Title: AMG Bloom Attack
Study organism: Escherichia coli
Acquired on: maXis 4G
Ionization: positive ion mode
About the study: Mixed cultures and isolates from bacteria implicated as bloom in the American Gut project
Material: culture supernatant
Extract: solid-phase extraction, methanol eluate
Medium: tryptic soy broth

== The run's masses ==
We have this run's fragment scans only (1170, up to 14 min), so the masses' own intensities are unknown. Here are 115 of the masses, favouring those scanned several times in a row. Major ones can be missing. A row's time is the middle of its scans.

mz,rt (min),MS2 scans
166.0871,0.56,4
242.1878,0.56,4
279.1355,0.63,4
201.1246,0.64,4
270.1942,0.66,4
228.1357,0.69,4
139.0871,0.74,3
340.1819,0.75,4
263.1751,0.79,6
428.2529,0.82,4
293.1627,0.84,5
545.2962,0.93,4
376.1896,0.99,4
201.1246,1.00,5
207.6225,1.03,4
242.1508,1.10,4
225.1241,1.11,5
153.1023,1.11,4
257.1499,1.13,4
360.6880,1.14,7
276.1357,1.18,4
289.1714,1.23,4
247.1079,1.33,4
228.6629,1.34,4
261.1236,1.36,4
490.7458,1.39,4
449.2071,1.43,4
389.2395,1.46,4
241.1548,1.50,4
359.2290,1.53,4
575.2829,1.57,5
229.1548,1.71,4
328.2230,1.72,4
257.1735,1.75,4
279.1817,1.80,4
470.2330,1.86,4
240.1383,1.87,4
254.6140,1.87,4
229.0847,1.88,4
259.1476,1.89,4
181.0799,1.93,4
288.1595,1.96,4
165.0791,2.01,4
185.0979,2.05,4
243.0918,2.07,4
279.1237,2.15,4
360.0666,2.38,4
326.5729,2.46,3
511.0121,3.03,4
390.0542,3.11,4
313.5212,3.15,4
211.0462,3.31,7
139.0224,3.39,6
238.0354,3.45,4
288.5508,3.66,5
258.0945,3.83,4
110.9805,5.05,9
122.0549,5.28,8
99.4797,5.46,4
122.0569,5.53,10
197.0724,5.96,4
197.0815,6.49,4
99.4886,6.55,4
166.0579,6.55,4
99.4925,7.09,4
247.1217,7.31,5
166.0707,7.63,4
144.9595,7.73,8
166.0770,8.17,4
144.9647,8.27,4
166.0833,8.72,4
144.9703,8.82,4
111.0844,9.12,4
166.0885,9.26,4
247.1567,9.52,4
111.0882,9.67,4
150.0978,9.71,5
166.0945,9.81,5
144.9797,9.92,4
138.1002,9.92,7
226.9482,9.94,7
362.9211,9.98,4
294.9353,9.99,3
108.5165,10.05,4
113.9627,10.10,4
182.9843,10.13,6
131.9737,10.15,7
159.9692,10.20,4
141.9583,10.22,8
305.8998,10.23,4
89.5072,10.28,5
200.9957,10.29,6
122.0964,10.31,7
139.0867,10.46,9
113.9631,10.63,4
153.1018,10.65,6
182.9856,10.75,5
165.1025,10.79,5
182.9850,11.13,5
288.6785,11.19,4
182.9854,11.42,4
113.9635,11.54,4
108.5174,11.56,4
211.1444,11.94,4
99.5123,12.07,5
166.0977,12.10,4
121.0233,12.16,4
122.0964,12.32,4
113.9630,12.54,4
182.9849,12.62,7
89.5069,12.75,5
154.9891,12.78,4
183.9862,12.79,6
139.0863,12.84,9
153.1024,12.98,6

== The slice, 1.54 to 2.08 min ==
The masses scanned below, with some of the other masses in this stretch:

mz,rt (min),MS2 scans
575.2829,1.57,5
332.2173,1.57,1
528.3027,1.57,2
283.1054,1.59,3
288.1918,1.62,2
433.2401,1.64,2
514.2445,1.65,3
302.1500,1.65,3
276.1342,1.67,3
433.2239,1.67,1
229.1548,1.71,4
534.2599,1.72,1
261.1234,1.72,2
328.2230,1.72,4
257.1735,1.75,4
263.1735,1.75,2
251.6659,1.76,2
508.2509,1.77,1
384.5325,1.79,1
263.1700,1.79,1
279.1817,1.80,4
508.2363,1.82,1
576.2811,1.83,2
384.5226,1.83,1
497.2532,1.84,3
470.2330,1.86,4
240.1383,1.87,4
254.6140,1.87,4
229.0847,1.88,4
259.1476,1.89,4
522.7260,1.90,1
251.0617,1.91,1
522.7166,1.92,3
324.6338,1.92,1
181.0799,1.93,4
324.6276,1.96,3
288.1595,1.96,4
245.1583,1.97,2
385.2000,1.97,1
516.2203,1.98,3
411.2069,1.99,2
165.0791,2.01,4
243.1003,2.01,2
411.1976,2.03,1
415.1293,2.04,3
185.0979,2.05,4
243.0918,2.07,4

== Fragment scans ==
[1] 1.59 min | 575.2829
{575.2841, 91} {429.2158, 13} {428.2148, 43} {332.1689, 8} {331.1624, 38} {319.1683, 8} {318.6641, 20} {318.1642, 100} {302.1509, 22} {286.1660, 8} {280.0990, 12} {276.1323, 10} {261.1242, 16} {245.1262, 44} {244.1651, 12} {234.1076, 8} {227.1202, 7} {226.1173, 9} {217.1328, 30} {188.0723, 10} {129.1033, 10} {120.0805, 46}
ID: Ion C27H39N6O8+, likely [M+H]+ of C27H38N6O8; structure open.
Chance of each structure for C27H38N6O8 [M+H]+: NC(=O)CCC(NC(=O)C1CCCN1C(=O)C1CCCN1C(=O)C(N)Cc1ccccc1)C(=O)NC(CO)C(=O)O: 0.48; not listed: 0.52
Peak assignments: 120.0805 C8H10N+; 129.1033 C6H13N2O+; 217.1328 C13H17N2O+; 226.1173 C10H16N3O3+; 234.1076 C8H16N3O5+; 244.1651 C11H22N3O3+; 575.2841 C27H39N6O8+ (precursor)

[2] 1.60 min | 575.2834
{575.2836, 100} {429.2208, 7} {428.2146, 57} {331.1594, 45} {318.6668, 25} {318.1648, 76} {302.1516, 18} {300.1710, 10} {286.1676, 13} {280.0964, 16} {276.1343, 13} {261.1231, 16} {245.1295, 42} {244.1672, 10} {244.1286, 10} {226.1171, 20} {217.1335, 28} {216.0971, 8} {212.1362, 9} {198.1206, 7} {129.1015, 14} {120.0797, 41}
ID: Ion C27H39N6O8+, likely [M+H]+ of C27H38N6O8; structure open.
Chance of each structure for C27H38N6O8 [M+H]+: NC(=O)CCC(NC(=O)C1CCCN1C(=O)C1CCCN1C(=O)C(N)Cc1ccccc1)C(=O)NC(CO)C(=O)O: 0.48; not listed: 0.52
Peak assignments: 120.0797 C8H10N+; 129.1015 C6H13N2O+; 212.1362 C5H18N5O4+; 216.0971 C8H14N3O4+; 217.1335 C13H17N2O+; 226.1171 C10H16N3O3+; 244.1286 C10H18N3O4+; 261.1231 C14H17N2O3+; 276.1343 C14H18N3O3+; 280.0964 C17H14NO3+; 286.1676 C15H20N5O+; 318.1648 C13H24N3O6+; 575.2836 C27H39N6O8+ (precursor)

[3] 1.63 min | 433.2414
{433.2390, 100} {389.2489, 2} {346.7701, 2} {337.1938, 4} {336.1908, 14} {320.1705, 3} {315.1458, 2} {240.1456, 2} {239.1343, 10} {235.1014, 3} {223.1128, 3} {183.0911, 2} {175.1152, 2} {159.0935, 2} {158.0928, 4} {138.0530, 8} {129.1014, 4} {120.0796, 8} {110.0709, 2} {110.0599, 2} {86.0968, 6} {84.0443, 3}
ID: Ion C20H34N4NaO5+, likely [M+Na]+ of C20H34N4O5; structure open. This ion alone may not settle the call.
Peak assignments: 84.0443 C4H6NO+; 86.0968 C5H12N+; 110.0599 C6H8NO+; 110.0709 C5H8N3+; 129.1014 C6H13N2O+; 183.0911 C12H11N2+; 223.1128 C16H15O+; 240.1456 C13H19N3Na+; 389.2489 C19H34N4NaO3+ loss of CO2; 433.2390 C20H34N4NaO5+ (precursor)

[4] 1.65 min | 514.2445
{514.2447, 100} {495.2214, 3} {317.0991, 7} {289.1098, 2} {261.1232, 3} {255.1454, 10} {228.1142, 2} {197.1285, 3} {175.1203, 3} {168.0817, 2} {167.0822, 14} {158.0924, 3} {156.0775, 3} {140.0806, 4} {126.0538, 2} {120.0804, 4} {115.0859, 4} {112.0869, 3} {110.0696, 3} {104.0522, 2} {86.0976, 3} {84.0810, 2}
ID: Ion C21H36N7O6S+, likely [M+H]+ of C21H35N7O6S; structure open.
Chance of each structure for C21H35N7O6S [M+H]+: CSCCC(NC(=O)C1CCC(=O)N1)C(=O)N1CCCC1C(=O)NC(CCCNC(=N)N)C(=O)O (in silico): 0.10; not listed: 0.90
Peak assignments: 84.0810 C5H10N+; 86.0976 C5H12N+; 104.0522 C4H10NS+; 110.0696 C5H8N3+; 112.0869 C5H10N3+; 115.0859 C5H11N2O+; 120.0804 C8H10N+; 126.0538 C6H8NO2+; 140.0806 C6H10N3O+; 158.0924 C6H12N3O2+; 167.0822 C8H11N2O2+; 168.0817 C12H10N+; 197.1285 C10H17N2O2+; 261.1232 C14H17N2O3+; 514.2447 C21H36N7O6S+ (precursor)

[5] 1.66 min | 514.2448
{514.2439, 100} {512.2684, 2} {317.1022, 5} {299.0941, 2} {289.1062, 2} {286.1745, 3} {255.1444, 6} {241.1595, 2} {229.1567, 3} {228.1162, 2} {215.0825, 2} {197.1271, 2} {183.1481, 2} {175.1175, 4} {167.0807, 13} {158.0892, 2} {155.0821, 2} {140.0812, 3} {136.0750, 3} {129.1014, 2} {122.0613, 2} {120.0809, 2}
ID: Ion C21H36N7O6S+, likely [M+H]+ of C21H35N7O6S; structure open. A better scan would help confirm this.
Peak assignments: 120.0809 C8H10N+; 129.1014 C6H13N2O+; 136.0750 C8H10NO+; 140.0812 C6H10N3O+; 155.0821 C7H11N2O2+; 167.0807 C8H11N2O2+; 175.1175 C6H15N4O2+; 183.1481 C10H19N2O+; 197.1271 C10H17N2O2+; 255.1444 C11H19N4O3+; 514.2439 C21H36N7O6S+ (precursor)

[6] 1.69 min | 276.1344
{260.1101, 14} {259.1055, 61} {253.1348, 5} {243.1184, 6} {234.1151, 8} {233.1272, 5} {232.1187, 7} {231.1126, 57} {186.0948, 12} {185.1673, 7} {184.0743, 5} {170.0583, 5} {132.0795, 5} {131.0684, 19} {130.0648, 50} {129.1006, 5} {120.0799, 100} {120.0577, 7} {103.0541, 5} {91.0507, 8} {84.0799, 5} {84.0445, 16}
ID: Likely Cyclo(S-Phe-S-Gln), NC(=O)CCC1NC(=O)C(Cc2ccccc2)NC1=O or a close isomer (C14H17N3O3, [M+H]+). Likely class: Carboxylic acids and derivatives.
Peak assignments: 84.0445 C4H6NO+; 84.0799 C5H10N+; 91.0507 C2H7N2O2+; 103.0541 C8H7+; 120.0799 C8H10N+; 129.1006 C6H13N2O+; 130.0648 C9H8N+; 132.0795 C9H10N+; 170.0583 C11H8NO+; 231.1126 C13H15N2O2+ loss of CH3NO; 233.1272 C13H17N2O2+ loss of HNCO; 259.1055 C14H15N2O3+ loss of NH3

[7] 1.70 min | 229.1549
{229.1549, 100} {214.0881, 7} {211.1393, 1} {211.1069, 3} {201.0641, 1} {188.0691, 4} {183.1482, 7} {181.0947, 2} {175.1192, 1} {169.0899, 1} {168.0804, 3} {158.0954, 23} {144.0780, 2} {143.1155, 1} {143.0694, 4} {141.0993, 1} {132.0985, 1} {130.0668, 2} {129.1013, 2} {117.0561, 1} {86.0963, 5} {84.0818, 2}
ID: Best ion formula, uncertain: C11H21N2O3+. A better scan would help confirm this.
Peak assignments: 84.0818 C5H10N+; 86.0963 C5H12N+; 129.1013 C6H13N2O+; 143.0694 C7H11O3+ loss of C4H10N2; 158.0954 C11H12N+; 183.1482 C10H19N2O+ loss of CH2O2; 229.1549 C11H21N2O3+ (precursor)

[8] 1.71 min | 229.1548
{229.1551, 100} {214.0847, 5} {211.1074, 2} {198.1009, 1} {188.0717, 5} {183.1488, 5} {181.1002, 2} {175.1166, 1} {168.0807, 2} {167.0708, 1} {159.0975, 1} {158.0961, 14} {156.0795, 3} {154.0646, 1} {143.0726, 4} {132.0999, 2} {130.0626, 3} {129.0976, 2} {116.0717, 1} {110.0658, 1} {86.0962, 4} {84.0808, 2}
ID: Best ion formula, uncertain: C11H21N2O3+. A better scan would help confirm this.
Peak assignments: 84.0808 C5H10N+; 86.0962 C5H12N+; 116.0717 C5H10NO2+; 158.0961 C11H12N+; 183.1488 C10H19N2O+ loss of CH2O2; 229.1551 C11H21N2O3+ (precursor)

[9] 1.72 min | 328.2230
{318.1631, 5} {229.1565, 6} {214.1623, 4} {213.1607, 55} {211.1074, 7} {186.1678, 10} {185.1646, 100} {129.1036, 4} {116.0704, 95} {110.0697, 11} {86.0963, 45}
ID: Ion C16H30N3O4+, likely [M+H]+ of C16H29N3O4; structure open.
Chance of each structure for C16H29N3O4 [M+H]+: Ile-Val-Pro, CCC(C)C(N)C(=O)NC(C(=O)N1CCCC1C(=O)O)C(C)C: 0.10; Val-Ile-Pro, CCC(C)C(NC(=O)C(N)C(C)C)C(=O)N1CCCC1C(=O)O: 0.08; Leu-Val-Pro, CC(C)CC(N)C(=O)NC(C(=O)N1CCCC1C(=O)O)C(C)C: 0.06; Val-Leu-Pro, CC(C)CC(NC(=O)C(N)C(C)C)C(=O)N1CCCC1C(=O)O: 0.04; not listed: 0.72
Peak assignments: 86.0963 C5H12N+; 110.0697 C5H8N3+; 116.0704 C5H10NO2+; 129.1036 C6H13N2O+; 185.1646 C10H21N2O+; 211.1074 C10H15N2O3+; 213.1607 C11H21N2O2+

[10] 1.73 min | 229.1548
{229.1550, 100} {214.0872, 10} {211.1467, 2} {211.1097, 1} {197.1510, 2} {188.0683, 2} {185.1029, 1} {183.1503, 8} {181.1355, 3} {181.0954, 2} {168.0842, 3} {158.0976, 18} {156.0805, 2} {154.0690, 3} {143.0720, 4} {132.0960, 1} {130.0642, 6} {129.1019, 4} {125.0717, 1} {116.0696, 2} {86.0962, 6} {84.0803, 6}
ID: Ion C11H21N2O3+, likely [M+H]+ of C11H20N2O3; structure open. A better scan would help confirm this.
Peak assignments: 84.0803 C5H10N+; 86.0962 C5H12N+; 116.0696 C5H10NO2+; 125.0717 C6H9N2O+; 129.1019 C6H13N2O+; 130.0642 C9H8N+; 158.0976 C11H12N+; 181.0954 C9H13N2O2+; 183.1503 C10H19N2O+ loss of CH2O2; 229.1550 C11H21N2O3+ (precursor)

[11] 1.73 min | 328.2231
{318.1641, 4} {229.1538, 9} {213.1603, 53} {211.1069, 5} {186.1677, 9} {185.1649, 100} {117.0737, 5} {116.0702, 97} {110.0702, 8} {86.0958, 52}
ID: Ion C16H30N3O4+, likely [M+H]+ of C16H29N3O4; structure open.
Chance of each structure for C16H29N3O4 [M+H]+: Val-Leu-Pro, CC(C)CC(NC(=O)C(N)C(C)C)C(=O)N1CCCC1C(=O)O: 0.29; Val-Ile-Pro, CCC(C)C(NC(=O)C(N)C(C)C)C(=O)N1CCCC1C(=O)O: 0.14; Ile-Val-Pro, CCC(C)C(N)C(=O)NC(C(=O)N1CCCC1C(=O)O)C(C)C: 0.06; Leu-Val-Pro, CC(C)CC(N)C(=O)NC(C(=O)N1CCCC1C(=O)O)C(C)C: 0.05; not listed: 0.46
Peak assignments: 86.0958 C5H12N+; 110.0702 C5H8N3+; 116.0702 C5H10NO2+; 185.1649 C10H21N2O+; 211.1069 C10H15N2O3+; 213.1603 C11H21N2O2+; 229.1538 C11H21N2O3+ loss of C5H9NO

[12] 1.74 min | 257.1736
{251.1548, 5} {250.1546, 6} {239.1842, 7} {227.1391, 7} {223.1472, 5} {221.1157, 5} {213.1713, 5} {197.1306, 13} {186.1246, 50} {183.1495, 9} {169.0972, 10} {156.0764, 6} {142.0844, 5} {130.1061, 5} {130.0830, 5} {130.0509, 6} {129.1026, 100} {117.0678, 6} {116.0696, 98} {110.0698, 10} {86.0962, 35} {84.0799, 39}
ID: Small ions: 86.0962 C5H12N+, 84.0799 C5H10N+. Possible markers: 86.0962 (leucine or isoleucine immonium), 84.0799 (lysine or pipecolate immonium). No confident formula. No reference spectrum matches.

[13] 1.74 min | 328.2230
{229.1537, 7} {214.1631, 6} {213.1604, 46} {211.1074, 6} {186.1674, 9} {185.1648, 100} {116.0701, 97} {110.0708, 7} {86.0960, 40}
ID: Ion C16H30N3O4+, likely [M+H]+ of C16H29N3O4; structure open.
Chance of each structure for C16H29N3O4 [M+H]+: Ile-Val-Pro, CCC(C)C(N)C(=O)NC(C(=O)N1CCCC1C(=O)O)C(C)C: 0.10; Val-Ile-Pro, CCC(C)C(NC(=O)C(N)C(C)C)C(=O)N1CCCC1C(=O)O: 0.08; Leu-Val-Pro, CC(C)CC(N)C(=O)NC(C(=O)N1CCCC1C(=O)O)C(C)C: 0.06; Val-Leu-Pro, CC(C)CC(NC(=O)C(N)C(C)C)C(=O)N1CCCC1C(=O)O: 0.04; not listed: 0.72
Peak assignments: 86.0960 C5H12N+; 110.0708 C5H8N3+; 116.0701 C5H10NO2+; 185.1648 C10H21N2O+; 211.1074 C10H15N2O3+; 213.1604 C11H21N2O2+; 229.1537 C11H21N2O3+ loss of C5H9NO

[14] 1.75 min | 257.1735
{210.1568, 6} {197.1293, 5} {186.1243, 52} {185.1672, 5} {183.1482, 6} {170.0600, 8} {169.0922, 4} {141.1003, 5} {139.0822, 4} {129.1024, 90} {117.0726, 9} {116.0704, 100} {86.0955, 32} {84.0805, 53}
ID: Small ions: 86.0955 C5H12N+, 84.0805 C5H10N+. Possible markers: 86.0955 (leucine or isoleucine immonium), 84.0805 (lysine or pipecolate immonium). No confident formula. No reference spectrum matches.

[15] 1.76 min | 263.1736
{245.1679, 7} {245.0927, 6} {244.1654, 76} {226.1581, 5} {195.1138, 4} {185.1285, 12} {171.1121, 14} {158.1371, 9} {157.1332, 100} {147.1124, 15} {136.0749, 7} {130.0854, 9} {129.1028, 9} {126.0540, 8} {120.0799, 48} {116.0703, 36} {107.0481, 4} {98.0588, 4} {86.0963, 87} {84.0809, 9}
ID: Best ion formula, uncertain: C15H23N2O2+. A better scan would help confirm this.
Peak assignments: 84.0809 C5H10N+; 86.0963 C5H12N+; 98.0588 C5H8NO+; 107.0481 C7H7O+; 116.0703 C5H10NO2+; 120.0799 C8H10N+; 126.0540 C6H8NO2+; 129.1028 C6H13N2O+; 130.0854 C6H12NO2+; 136.0749 C8H10NO+; 147.1124 C6H15N2O2+; 157.1332 C8H17N2O+; 171.1121 C8H15N2O2+ loss of C7H8; 185.1285 C9H17N2O2+ loss of C6H6; 195.1138 C10H15N2O2+ loss of C5H8

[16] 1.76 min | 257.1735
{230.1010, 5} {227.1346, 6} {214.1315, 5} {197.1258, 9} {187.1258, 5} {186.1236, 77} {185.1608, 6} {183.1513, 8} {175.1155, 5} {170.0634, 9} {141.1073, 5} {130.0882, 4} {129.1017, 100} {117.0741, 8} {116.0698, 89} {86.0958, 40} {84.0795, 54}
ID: Small ions: 86.0958 C5H12N+, 84.0795 C5H10N+. Possible markers: 86.0958 (leucine or isoleucine immonium), 84.0795 (lysine or pipecolate immonium). No confident formula. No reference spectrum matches.

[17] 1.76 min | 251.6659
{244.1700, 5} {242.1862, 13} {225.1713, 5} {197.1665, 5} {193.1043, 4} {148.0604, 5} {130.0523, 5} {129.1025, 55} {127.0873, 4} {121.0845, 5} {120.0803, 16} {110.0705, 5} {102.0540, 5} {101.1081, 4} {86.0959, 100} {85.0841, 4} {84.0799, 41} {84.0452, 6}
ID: No confident formula. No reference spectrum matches.

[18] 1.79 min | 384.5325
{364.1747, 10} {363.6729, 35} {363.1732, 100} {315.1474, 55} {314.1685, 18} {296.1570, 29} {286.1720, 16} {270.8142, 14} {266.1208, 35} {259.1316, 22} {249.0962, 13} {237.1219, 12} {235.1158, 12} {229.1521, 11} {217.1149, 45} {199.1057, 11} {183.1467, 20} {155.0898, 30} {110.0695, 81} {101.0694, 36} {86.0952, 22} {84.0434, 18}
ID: Small ions: 101.0694 C4H9N2O+, 86.0952 C5H12N+. Possible markers: 86.0952 (leucine or isoleucine immonium). No confident formula. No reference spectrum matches.

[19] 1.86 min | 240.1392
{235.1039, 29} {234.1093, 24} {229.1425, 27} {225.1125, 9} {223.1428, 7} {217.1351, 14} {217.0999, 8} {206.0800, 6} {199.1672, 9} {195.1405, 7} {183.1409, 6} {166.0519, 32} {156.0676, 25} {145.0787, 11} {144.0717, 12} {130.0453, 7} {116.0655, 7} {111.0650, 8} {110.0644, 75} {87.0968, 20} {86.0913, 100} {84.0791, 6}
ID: Small ions: 84.0791 C5H10N+. No confident formula. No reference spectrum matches.

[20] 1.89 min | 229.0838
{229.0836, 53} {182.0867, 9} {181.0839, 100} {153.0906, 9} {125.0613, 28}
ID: Formula candidates: C14H13O3+ 0.26. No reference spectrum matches.

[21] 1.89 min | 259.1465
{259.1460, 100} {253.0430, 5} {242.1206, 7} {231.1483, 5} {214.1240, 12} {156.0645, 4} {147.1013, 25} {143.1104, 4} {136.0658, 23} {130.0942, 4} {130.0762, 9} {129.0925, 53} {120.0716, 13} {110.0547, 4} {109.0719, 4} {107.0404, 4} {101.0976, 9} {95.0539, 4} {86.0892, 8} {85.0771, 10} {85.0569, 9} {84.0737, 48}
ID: Precursor loses NH3 to 242.1206, CH3NO to 214.1240. No confident formula. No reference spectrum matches.

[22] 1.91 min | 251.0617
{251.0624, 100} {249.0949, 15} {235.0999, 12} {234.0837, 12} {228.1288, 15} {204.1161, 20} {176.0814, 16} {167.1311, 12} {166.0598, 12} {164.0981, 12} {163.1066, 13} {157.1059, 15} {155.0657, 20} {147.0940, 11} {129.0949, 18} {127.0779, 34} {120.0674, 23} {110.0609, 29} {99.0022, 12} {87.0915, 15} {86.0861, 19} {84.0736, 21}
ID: No confident formula. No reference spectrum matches.

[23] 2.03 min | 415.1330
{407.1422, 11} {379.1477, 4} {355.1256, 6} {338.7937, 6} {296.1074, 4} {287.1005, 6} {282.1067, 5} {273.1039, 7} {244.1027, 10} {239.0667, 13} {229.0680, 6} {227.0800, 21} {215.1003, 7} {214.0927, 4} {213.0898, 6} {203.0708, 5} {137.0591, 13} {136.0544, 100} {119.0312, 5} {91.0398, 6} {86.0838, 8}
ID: Formula candidates: C21H23N2O5S+ 0.34. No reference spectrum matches.

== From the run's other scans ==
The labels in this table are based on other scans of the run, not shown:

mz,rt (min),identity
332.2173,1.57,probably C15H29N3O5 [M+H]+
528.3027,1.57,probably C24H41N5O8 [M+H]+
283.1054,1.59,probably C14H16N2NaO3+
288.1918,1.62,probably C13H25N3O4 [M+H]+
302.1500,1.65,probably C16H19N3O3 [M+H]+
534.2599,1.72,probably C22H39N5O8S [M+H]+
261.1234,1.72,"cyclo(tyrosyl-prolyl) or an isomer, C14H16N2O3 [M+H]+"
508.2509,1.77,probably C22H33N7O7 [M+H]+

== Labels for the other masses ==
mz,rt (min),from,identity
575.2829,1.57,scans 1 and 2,probably C27H38N6O8 [M+H]+
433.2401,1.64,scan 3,probably C20H34N4O5 [M+Na]+
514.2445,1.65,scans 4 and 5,probably C21H35N7O6S [M+H]+
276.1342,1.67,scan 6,"likely Cyclo(S-Phe-S-Gln) or an isomer, C14H17N3O3 [M+H]+"
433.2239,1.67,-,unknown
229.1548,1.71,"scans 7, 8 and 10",probably C11H20N2O3 [M+H]+
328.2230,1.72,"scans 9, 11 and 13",probably C16H29N3O4 [M+H]+
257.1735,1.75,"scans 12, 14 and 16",unknown
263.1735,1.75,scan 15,tentatively C15H23N2O2+
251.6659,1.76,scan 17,unknown
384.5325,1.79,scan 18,unknown
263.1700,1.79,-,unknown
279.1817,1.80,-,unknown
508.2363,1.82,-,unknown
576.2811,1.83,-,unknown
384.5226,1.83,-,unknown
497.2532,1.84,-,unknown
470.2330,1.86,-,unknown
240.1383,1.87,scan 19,unknown
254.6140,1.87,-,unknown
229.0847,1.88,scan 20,unknown
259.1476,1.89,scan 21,unknown
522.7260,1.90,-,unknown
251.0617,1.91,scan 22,unknown
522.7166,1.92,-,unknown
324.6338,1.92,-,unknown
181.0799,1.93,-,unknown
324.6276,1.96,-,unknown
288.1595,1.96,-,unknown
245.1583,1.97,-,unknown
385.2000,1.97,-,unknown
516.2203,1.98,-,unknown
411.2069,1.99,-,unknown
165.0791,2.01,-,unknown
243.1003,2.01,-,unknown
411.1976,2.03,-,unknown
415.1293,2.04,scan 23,unknown
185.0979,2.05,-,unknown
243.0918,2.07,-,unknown